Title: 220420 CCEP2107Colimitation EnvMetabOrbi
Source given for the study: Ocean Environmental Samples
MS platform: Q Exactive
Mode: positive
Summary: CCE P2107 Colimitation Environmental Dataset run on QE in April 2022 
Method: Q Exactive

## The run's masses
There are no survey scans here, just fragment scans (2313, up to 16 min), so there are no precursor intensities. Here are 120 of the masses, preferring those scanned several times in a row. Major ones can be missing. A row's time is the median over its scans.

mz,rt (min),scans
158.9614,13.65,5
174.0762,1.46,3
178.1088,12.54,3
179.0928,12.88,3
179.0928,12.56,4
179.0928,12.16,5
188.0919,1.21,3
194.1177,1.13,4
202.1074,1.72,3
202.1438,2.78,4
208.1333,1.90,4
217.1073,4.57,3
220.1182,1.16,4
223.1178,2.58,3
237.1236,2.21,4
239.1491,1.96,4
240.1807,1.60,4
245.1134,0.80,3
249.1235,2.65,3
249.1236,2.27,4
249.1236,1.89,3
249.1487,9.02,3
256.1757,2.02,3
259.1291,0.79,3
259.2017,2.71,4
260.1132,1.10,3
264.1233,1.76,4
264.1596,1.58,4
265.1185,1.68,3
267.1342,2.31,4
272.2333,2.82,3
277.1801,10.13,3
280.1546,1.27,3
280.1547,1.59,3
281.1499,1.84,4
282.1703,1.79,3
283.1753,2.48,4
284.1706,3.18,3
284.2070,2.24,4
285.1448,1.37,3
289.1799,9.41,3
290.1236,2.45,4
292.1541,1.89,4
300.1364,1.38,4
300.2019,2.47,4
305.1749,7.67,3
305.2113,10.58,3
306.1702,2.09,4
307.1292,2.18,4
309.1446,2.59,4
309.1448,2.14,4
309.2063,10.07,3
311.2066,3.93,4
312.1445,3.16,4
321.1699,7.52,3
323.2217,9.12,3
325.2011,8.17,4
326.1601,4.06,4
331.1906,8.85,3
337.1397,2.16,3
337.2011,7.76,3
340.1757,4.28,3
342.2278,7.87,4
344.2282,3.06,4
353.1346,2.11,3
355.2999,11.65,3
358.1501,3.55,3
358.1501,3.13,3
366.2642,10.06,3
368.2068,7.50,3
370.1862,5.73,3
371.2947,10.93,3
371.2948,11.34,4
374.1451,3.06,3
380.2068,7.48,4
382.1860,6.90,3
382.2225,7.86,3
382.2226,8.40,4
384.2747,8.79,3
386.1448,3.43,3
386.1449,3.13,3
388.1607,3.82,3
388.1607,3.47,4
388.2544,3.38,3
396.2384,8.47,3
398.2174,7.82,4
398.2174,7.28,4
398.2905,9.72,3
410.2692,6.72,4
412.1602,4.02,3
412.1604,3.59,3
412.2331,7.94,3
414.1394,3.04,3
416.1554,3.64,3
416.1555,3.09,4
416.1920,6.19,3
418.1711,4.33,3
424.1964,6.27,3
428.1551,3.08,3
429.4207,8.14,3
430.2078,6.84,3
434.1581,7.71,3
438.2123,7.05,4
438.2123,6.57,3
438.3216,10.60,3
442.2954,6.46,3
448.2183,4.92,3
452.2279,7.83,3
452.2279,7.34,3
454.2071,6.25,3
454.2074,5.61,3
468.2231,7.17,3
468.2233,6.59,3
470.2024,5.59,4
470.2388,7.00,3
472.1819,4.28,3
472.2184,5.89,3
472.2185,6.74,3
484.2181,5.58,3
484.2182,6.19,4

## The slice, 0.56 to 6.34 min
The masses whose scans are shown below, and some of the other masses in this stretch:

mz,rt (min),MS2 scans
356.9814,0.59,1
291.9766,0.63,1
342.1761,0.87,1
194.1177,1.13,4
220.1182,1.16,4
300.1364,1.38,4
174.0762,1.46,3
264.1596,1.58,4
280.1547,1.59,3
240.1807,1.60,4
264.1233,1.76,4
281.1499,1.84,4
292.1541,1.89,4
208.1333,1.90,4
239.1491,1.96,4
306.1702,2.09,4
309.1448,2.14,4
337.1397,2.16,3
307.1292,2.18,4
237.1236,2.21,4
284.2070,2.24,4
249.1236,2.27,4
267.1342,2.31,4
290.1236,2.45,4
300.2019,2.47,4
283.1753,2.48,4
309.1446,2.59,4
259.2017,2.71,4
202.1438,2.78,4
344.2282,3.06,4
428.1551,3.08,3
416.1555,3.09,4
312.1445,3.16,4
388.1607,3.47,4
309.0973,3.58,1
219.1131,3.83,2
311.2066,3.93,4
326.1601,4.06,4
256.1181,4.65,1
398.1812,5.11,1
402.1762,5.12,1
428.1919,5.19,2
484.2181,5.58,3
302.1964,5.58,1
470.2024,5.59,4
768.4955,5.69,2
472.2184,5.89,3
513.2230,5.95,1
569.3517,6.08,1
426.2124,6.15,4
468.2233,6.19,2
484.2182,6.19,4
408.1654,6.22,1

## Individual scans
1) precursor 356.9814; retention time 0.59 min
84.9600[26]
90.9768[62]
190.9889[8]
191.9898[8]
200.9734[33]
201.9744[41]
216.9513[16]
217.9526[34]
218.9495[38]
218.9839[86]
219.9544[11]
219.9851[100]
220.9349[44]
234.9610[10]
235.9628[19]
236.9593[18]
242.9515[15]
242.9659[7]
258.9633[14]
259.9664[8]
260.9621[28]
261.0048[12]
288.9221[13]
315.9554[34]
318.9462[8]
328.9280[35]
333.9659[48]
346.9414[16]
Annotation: Likely inorganic or metal-containing ion.

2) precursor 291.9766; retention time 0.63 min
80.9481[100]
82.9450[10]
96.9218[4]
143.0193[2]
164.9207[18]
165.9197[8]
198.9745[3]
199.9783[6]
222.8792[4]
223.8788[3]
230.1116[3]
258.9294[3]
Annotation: Likely inorganic or metal-containing ion.

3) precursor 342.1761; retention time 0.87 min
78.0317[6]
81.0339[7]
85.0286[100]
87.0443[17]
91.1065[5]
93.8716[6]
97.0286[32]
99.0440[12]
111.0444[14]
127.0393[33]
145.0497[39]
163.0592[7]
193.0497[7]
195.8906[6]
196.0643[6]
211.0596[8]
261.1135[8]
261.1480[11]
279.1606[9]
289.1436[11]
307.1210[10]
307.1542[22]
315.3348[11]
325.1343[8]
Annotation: C13H28NO9+; most likely C13H24O9 as [M+NH4]+. No structure assigned.
Assigned peaks:
m/z 211.0596 C10H11O5+
m/z 145.0497 C6H9O4+
m/z 127.0393 C6H7O3+
m/z 111.0444 C6H7O2+
m/z 99.0440 C5H7O2+
m/z 97.0286 C5H5O2+
m/z 87.0443 C4H7O2+
m/z 85.0286 C4H5O2+
m/z 81.0339 C5H5O+

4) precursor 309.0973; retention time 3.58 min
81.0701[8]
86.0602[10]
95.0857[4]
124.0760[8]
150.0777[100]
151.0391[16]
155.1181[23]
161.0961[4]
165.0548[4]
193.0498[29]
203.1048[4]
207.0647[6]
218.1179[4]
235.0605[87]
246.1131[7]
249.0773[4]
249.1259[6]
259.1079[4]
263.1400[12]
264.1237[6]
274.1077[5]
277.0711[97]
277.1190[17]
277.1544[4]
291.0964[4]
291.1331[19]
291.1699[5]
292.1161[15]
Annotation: C15H17O7+; most likely C15H16O7 as [M+H]+. No structure assigned.
Assigned peaks:
m/z 277.0711 C14H13O6+
m/z 235.0605 C12H11O5+
m/z 207.0647 C11H11O4+
m/z 193.0498 C10H9O4+
m/z 165.0548 C9H9O3+
m/z 161.0961 C11H13O+
m/z 151.0391 C8H7O3+
m/z 81.0701 C6H9+

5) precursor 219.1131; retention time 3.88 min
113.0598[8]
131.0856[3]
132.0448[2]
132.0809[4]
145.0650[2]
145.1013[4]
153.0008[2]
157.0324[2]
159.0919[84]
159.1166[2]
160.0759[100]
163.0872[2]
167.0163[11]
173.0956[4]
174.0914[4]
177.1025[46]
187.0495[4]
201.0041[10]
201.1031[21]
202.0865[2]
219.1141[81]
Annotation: [M+H]+ of C12H14N2O2; a weak lead is N-Acetylserotonin, CC(=O)NCCc1c[nH]c2ccc(O)cc12 or something close to it. Likely class: Indoles and derivatives.
Assigned peaks:
m/z 219.1141 C12H15N2O2+ precursor
m/z 201.1031 C12H13N2O+
m/z 177.1025 C10H13N2O+
m/z 174.0914 C11H12NO+
m/z 160.0759 C10H10NO+
m/z 159.0919 C10H11N2+
m/z 145.1013 C11H13+
m/z 132.0809 C9H10N+
m/z 113.0598 C6H9O2+
Ranked candidates for C12H14N2O2 [M+H]+:
N-Acetylserotonin, CC(=O)NCCc1c[nH]c2ccc(O)cc12, p=0.09
N-[2-(2-oxo-1,3-dihydroindol-3-yl)ethyl]acetamide, CC(=O)NCCC1C(=O)Nc2ccccc21, p=0.09
1-acetyl-1,2,3,3a,8,8ahexahydropyrrolo[2,3-b]indol-3a-ol, CC(=O)N1CCC2(O)c3ccccc3NC12, p=0.04
other, p=0.78

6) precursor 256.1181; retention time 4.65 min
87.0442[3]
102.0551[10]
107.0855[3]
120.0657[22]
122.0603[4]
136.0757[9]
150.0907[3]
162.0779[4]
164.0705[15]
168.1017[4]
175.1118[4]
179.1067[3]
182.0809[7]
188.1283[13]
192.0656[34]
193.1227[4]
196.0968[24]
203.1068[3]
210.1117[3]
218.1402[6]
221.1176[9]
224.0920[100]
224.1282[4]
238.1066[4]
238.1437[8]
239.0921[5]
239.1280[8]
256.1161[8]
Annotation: Probably not a sample metabolite as such: calcium adduct ion, CaC9H23NO3Na+.

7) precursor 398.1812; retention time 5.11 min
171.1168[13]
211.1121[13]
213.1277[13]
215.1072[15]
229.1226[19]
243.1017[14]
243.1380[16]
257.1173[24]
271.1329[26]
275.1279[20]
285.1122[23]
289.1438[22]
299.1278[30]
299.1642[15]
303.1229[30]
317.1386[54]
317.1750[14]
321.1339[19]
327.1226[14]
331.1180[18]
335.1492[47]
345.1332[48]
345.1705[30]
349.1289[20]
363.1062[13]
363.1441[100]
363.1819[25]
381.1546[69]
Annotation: C19H28NO8+; most likely C19H24O8 as [M+NH4]+. No structure assigned.
Assigned peaks:
m/z 381.1546 C19H25O8+
m/z 363.1441 C19H23O7+
m/z 349.1289 C18H21O7+
m/z 345.1332 C19H21O6+
m/z 335.1492 C18H23O6+
m/z 331.1180 C18H19O6+
m/z 327.1226 C19H19O5+
m/z 321.1339 C17H21O6+
m/z 317.1386 C18H21O5+
m/z 303.1229 C17H19O5+
m/z 299.1278 C18H19O4+
m/z 289.1438 C17H21O4+
m/z 285.1122 C17H17O4+
m/z 275.1279 C16H19O4+
m/z 271.1329 C17H19O3+
m/z 257.1173 C16H17O3+
m/z 243.1380 C16H19O2+
m/z 229.1226 C15H17O2+
m/z 215.1072 C14H15O2+
m/z 213.1277 C15H17O+
m/z 211.1121 C15H15O+
m/z 171.1168 C13H15+

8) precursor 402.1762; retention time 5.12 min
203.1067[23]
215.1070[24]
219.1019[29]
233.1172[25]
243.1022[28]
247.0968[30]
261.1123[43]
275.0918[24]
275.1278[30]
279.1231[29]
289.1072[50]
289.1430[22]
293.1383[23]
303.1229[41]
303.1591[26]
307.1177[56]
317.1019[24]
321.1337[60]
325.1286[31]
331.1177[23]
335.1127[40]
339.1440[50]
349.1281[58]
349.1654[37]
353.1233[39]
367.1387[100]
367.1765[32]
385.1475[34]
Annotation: C18H28NO9+; most likely C18H24O9 as [M+NH4]+. No structure assigned.
Assigned peaks:
m/z 367.1387 C18H23O8+
m/z 353.1233 C17H21O8+
m/z 349.1281 C18H21O7+
m/z 339.1440 C17H23O7+
m/z 335.1127 C17H19O7+
m/z 331.1177 C18H19O6+
m/z 325.1286 C16H21O7+
m/z 321.1337 C17H21O6+
m/z 317.1019 C17H17O6+
m/z 307.1177 C16H19O6+
m/z 303.1229 C17H19O5+
m/z 293.1383 C16H21O5+
m/z 289.1430 C17H21O4+
m/z 289.1072 C16H17O5+
m/z 279.1231 C15H19O5+
m/z 275.1278 C16H19O4+
m/z 275.0918 C15H15O5+
m/z 261.1123 C15H17O4+
m/z 243.1022 C15H15O3+
m/z 233.1172 C14H17O3+
m/z 219.1019 C13H15O3+
m/z 215.1070 C14H15O2+
m/z 203.1067 C13H15O2+

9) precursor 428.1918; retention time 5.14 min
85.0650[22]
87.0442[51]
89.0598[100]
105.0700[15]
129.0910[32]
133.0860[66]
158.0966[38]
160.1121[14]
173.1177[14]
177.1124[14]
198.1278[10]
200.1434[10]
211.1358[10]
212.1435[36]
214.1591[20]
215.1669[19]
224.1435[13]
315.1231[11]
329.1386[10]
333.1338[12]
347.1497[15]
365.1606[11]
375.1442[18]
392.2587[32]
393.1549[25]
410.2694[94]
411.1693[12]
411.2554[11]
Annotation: Composition C20H30NO9+; not identified further.
Assigned peaks:
m/z 393.1549 C20H25O8+
m/z 375.1442 C20H23O7+
m/z 365.1606 C19H25O7+
m/z 347.1497 C19H23O6+
m/z 333.1338 C18H21O6+
m/z 329.1386 C19H21O5+
m/z 315.1231 C18H19O5+
m/z 224.1435 C16H18N+
m/z 215.1669 C15H21N+•
m/z 214.1591 C15H20N+
m/z 212.1435 C15H18N+
m/z 200.1434 C14H18N+
m/z 198.1278 C14H16N+
m/z 177.1124 C8H17O4+
m/z 173.1177 C9H17O3+
m/z 160.1121 C11H14N+
m/z 158.0966 C11H12N+
m/z 133.0860 C6H13O3+
m/z 129.0910 C7H13O2+
m/z 105.0700 C8H9+
m/z 89.0598 C4H9O2+
m/z 87.0442 C4H7O2+
m/z 85.0650 C5H9O+

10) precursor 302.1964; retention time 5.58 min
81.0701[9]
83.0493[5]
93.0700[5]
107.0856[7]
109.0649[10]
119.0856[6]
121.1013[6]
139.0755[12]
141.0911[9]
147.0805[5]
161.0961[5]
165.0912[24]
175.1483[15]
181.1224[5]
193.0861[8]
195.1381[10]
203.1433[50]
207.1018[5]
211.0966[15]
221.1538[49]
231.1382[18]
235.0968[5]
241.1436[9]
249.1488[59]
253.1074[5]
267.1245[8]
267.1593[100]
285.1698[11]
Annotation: Composition C15H28NO5+; not identified further.
Assigned peaks:
m/z 285.1698 C15H25O5+
m/z 267.1593 C15H23O4+
m/z 249.1488 C15H21O3+
m/z 241.1436 C13H21O4+
m/z 231.1382 C15H19O2+
m/z 221.1538 C14H21O2+
m/z 207.1018 C12H15O3+
m/z 203.1433 C14H19O+
m/z 195.1381 C12H19O2+
m/z 181.1224 C11H17O2+
m/z 175.1483 C13H19+
m/z 165.0912 C10H13O2+
m/z 161.0961 C11H13O+
m/z 147.0805 C10H11O+
m/z 141.0911 C8H13O2+
m/z 139.0755 C8H11O2+
m/z 121.1013 C9H13+
m/z 119.0856 C9H11+
m/z 109.0649 C7H9O+
m/z 107.0856 C8H11+
m/z 93.0700 C7H9+
m/z 83.0493 C5H7O+
m/z 81.0701 C6H9+

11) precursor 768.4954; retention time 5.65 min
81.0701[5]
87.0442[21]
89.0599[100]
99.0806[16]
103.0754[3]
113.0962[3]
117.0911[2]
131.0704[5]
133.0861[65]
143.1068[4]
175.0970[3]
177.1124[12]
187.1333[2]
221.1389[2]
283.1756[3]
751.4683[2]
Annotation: C34H74NO17+; most likely C34H70O17 as [M+NH4]+. No structure assigned. Likely class: Organooxygen compounds.
Assigned peaks:
m/z 177.1124 C8H17O4+
m/z 143.1068 C8H15O2+
m/z 133.0861 C6H13O3+
m/z 131.0704 C6H11O3+
m/z 99.0806 C6H11O+
m/z 89.0599 C4H9O2+
m/z 87.0442 C4H7O2+
m/z 81.0701 C6H9+
Ranked candidates for C34H70O17 [M+NH4]+:
CCC(CO)(COCCOCCOCCOCCOCCOCCOCCO)COCCOCCOCCOCCOCCOCCOCCO (in silico), p=0.07
CCC(COCCOCCOCCOCCO)(COCCOCCOCCOCCOCCO)COCCOCCOCCOCCOCCO (in silico), p=0.04
other, p=0.89

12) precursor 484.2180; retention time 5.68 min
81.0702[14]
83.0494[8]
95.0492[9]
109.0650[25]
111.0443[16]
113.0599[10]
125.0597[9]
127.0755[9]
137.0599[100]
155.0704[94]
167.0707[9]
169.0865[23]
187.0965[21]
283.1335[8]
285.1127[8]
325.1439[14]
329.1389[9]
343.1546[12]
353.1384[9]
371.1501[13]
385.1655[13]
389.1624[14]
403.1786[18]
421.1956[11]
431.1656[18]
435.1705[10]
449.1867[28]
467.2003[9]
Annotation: C23H34NO10+; most likely C23H30O10 as [M+NH4]+. No structure assigned.
Assigned peaks:
m/z 421.1956 C18H31NO10+•
m/z 385.1655 C22H25O6+
m/z 371.1501 C21H23O6+
m/z 353.1384 C21H21O5+
m/z 343.1546 C20H23O5+
m/z 325.1439 C20H21O4+
m/z 187.0965 C9H15O4+
m/z 169.0865 C9H13O3+
m/z 167.0707 C9H11O3+
m/z 155.0704 C8H11O3+
m/z 137.0599 C8H9O2+
m/z 127.0755 C7H11O2+
m/z 125.0597 C7H9O2+
m/z 113.0599 C6H9O2+
m/z 111.0443 C6H7O2+
m/z 109.0650 C7H9O+
m/z 95.0492 C6H7O+
m/z 83.0494 C5H7O+
m/z 81.0702 C6H9+

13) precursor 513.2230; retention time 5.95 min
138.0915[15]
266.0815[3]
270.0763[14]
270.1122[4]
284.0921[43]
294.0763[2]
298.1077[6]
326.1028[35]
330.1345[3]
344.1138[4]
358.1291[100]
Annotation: Ranked ion formulas (unconfirmed): C27H33N2O8+, score 0.74. Under C27H33N2O8+: fragment formulas: 358.1291 C19H20NO6+, 326.1028 C18H16NO5+, 298.1077 C17H16NO4+, 284.0921 C16H14NO4+, 270.0763 C15H12NO4+, 138.0915 C8H12NO+.

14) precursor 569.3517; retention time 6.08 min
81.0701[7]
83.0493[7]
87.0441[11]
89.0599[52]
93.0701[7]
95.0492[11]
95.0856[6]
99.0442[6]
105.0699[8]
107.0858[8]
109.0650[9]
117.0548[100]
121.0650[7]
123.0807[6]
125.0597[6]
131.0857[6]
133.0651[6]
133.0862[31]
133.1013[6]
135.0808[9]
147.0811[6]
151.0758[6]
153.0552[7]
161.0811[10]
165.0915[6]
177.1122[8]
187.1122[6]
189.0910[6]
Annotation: Ranked ion formulas (unconfirmed): C27H53O12+, score 0.09. Fragments with one fitting formula: 165.0915 C10H13O2+, 161.0811 C7H13O4+, 153.0552 C8H9O3+, 151.0758 C9H11O2+, 135.0808 C9H11O+, 133.1013 C10H13+, 133.0862 C6H13O3+, 131.0857 C10H11+, 125.0597 C7H9O2+, 123.0807 C8H11O+, 121.0650 C8H9O+, 117.0548 C5H9O3+, 109.0650 C7H9O+, 107.0858 C8H11+, 105.0699 C8H9+, 99.0442 C5H7O2+, 95.0856 C7H11+, 95.0492 C6H7O+, 93.0701 C7H9+, 89.0599 C4H9O2+, 87.0441 C4H7O2+, 83.0493 C5H7O+, 81.0701 C6H9+.

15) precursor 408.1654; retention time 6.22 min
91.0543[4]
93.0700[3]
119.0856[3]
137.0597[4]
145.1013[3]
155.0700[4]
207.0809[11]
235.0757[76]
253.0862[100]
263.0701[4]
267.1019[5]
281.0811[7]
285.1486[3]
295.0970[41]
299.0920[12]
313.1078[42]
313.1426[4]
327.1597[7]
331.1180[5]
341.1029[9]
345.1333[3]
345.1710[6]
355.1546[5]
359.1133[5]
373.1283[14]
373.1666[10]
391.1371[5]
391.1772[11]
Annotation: C20H26NO8+; most likely C20H22O8 as [M+NH4]+. No structure assigned. Much of the strong signal is not assigned to this ion.

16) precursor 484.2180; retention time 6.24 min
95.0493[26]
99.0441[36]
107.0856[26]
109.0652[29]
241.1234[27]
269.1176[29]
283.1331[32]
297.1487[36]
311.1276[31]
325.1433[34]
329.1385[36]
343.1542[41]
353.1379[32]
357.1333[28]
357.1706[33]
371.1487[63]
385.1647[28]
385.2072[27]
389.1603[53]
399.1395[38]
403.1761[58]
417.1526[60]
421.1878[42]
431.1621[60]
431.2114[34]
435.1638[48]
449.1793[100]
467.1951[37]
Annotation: C23H34NO10+; most likely C23H30O10 as [M+NH4]+. No structure assigned.
Assigned peaks:
m/z 403.1761 C22H27O7+
m/z 389.1603 C21H25O7+
m/z 385.1647 C22H25O6+
m/z 371.1487 C21H23O6+
m/z 357.1706 C21H25O5+
m/z 357.1333 C20H21O6+
m/z 353.1379 C21H21O5+
m/z 343.1542 C20H23O5+
m/z 325.1433 C20H21O4+
m/z 241.1234 C16H17O2+
m/z 109.0652 C7H9O+
m/z 107.0856 C8H11+
m/z 99.0441 C5H7O2+
m/z 95.0493 C6H7O+

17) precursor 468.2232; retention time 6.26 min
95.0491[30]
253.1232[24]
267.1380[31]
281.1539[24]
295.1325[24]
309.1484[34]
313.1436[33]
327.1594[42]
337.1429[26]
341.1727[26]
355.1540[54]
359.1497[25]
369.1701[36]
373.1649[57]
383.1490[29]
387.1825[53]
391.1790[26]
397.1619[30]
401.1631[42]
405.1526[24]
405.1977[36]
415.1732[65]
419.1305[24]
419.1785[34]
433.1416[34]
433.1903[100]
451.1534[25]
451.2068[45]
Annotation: C23H34NO9+; most likely C23H30O9 as [M+NH4]+. No structure assigned.

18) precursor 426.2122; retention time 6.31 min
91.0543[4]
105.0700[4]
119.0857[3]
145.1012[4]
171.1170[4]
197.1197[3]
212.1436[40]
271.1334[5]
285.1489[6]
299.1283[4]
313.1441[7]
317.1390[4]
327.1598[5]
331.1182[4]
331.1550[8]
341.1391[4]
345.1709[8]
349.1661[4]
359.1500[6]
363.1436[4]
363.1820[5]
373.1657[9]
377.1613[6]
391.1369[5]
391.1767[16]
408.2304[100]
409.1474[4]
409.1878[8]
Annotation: Composition C21H32NO8+; not identified further. Much of the strong signal is not assigned to this ion.

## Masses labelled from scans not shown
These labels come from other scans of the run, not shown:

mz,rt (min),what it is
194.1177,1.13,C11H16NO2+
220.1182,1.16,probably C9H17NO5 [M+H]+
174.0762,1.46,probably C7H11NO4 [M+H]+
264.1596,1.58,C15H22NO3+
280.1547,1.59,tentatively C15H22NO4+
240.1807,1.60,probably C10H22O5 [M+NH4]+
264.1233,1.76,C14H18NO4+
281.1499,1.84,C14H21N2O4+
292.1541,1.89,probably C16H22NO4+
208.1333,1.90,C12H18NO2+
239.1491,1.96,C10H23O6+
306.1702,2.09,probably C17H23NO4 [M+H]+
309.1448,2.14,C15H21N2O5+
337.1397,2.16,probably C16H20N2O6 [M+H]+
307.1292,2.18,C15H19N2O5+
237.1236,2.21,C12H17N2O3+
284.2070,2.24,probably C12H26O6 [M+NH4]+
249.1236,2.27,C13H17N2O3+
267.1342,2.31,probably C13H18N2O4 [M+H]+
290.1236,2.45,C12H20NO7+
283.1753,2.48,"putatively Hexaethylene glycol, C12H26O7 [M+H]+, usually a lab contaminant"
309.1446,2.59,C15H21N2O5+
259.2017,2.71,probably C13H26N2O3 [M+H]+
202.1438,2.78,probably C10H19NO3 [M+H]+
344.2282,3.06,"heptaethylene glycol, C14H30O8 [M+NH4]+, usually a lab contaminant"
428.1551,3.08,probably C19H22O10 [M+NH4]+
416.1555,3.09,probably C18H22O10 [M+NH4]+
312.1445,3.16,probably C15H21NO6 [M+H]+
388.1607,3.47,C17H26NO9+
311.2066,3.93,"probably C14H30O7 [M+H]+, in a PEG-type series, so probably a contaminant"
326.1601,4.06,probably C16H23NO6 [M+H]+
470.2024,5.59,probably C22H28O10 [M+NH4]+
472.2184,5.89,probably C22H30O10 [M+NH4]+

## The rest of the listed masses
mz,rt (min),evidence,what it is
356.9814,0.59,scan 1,probably an inorganic or metal-containing ion
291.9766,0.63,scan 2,probably an inorganic or metal-containing ion
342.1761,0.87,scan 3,probably C13H24O9 [M+NH4]+
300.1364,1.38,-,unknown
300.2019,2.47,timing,"probably [M+NH4]+ of the molecule that gives 283.1753 (putatively Hexaethylene glycol), usually a lab contaminant"
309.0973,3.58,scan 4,probably C15H16O7 [M+H]+
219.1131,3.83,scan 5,"tentatively N-Acetylserotonin or an isomer, C12H14N2O2 [M+H]+"
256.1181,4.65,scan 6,probably a calcium adduct ion
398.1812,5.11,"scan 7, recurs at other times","probably C19H24O8 [M+NH4]+ (perhaps background, or a peak's tail)"
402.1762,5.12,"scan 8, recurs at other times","probably C18H24O9 [M+NH4]+ (perhaps background, or a peak's tail)"
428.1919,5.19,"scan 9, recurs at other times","C20H30NO9+ (perhaps background, or a peak's tail)"
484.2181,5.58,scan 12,probably C23H30O10 [M+NH4]+
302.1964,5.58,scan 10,C15H28NO5+
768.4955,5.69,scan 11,"probably C34H70O17 [M+NH4]+, in a PEG-type series, so probably a contaminant"
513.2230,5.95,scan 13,unknown
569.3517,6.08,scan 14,unknown
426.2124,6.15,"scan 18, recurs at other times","probably C21H32NO8+ (the spectrum may be mixed) (perhaps background, or a peak's tail)"
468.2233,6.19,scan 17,probably C23H30O9 [M+NH4]+
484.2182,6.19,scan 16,probably C23H30O10 [M+NH4]+
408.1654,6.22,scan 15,probably C20H22O8 [M+NH4]+ (the spectrum may be mixed)

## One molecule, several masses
- At 2.48 min, 2 masses probably come from one molecule, putatively Hexaethylene glycol (C12H26O7), usually a lab contaminant: 283.1753 [M+H]+ and 300.2019 [M+NH4]+.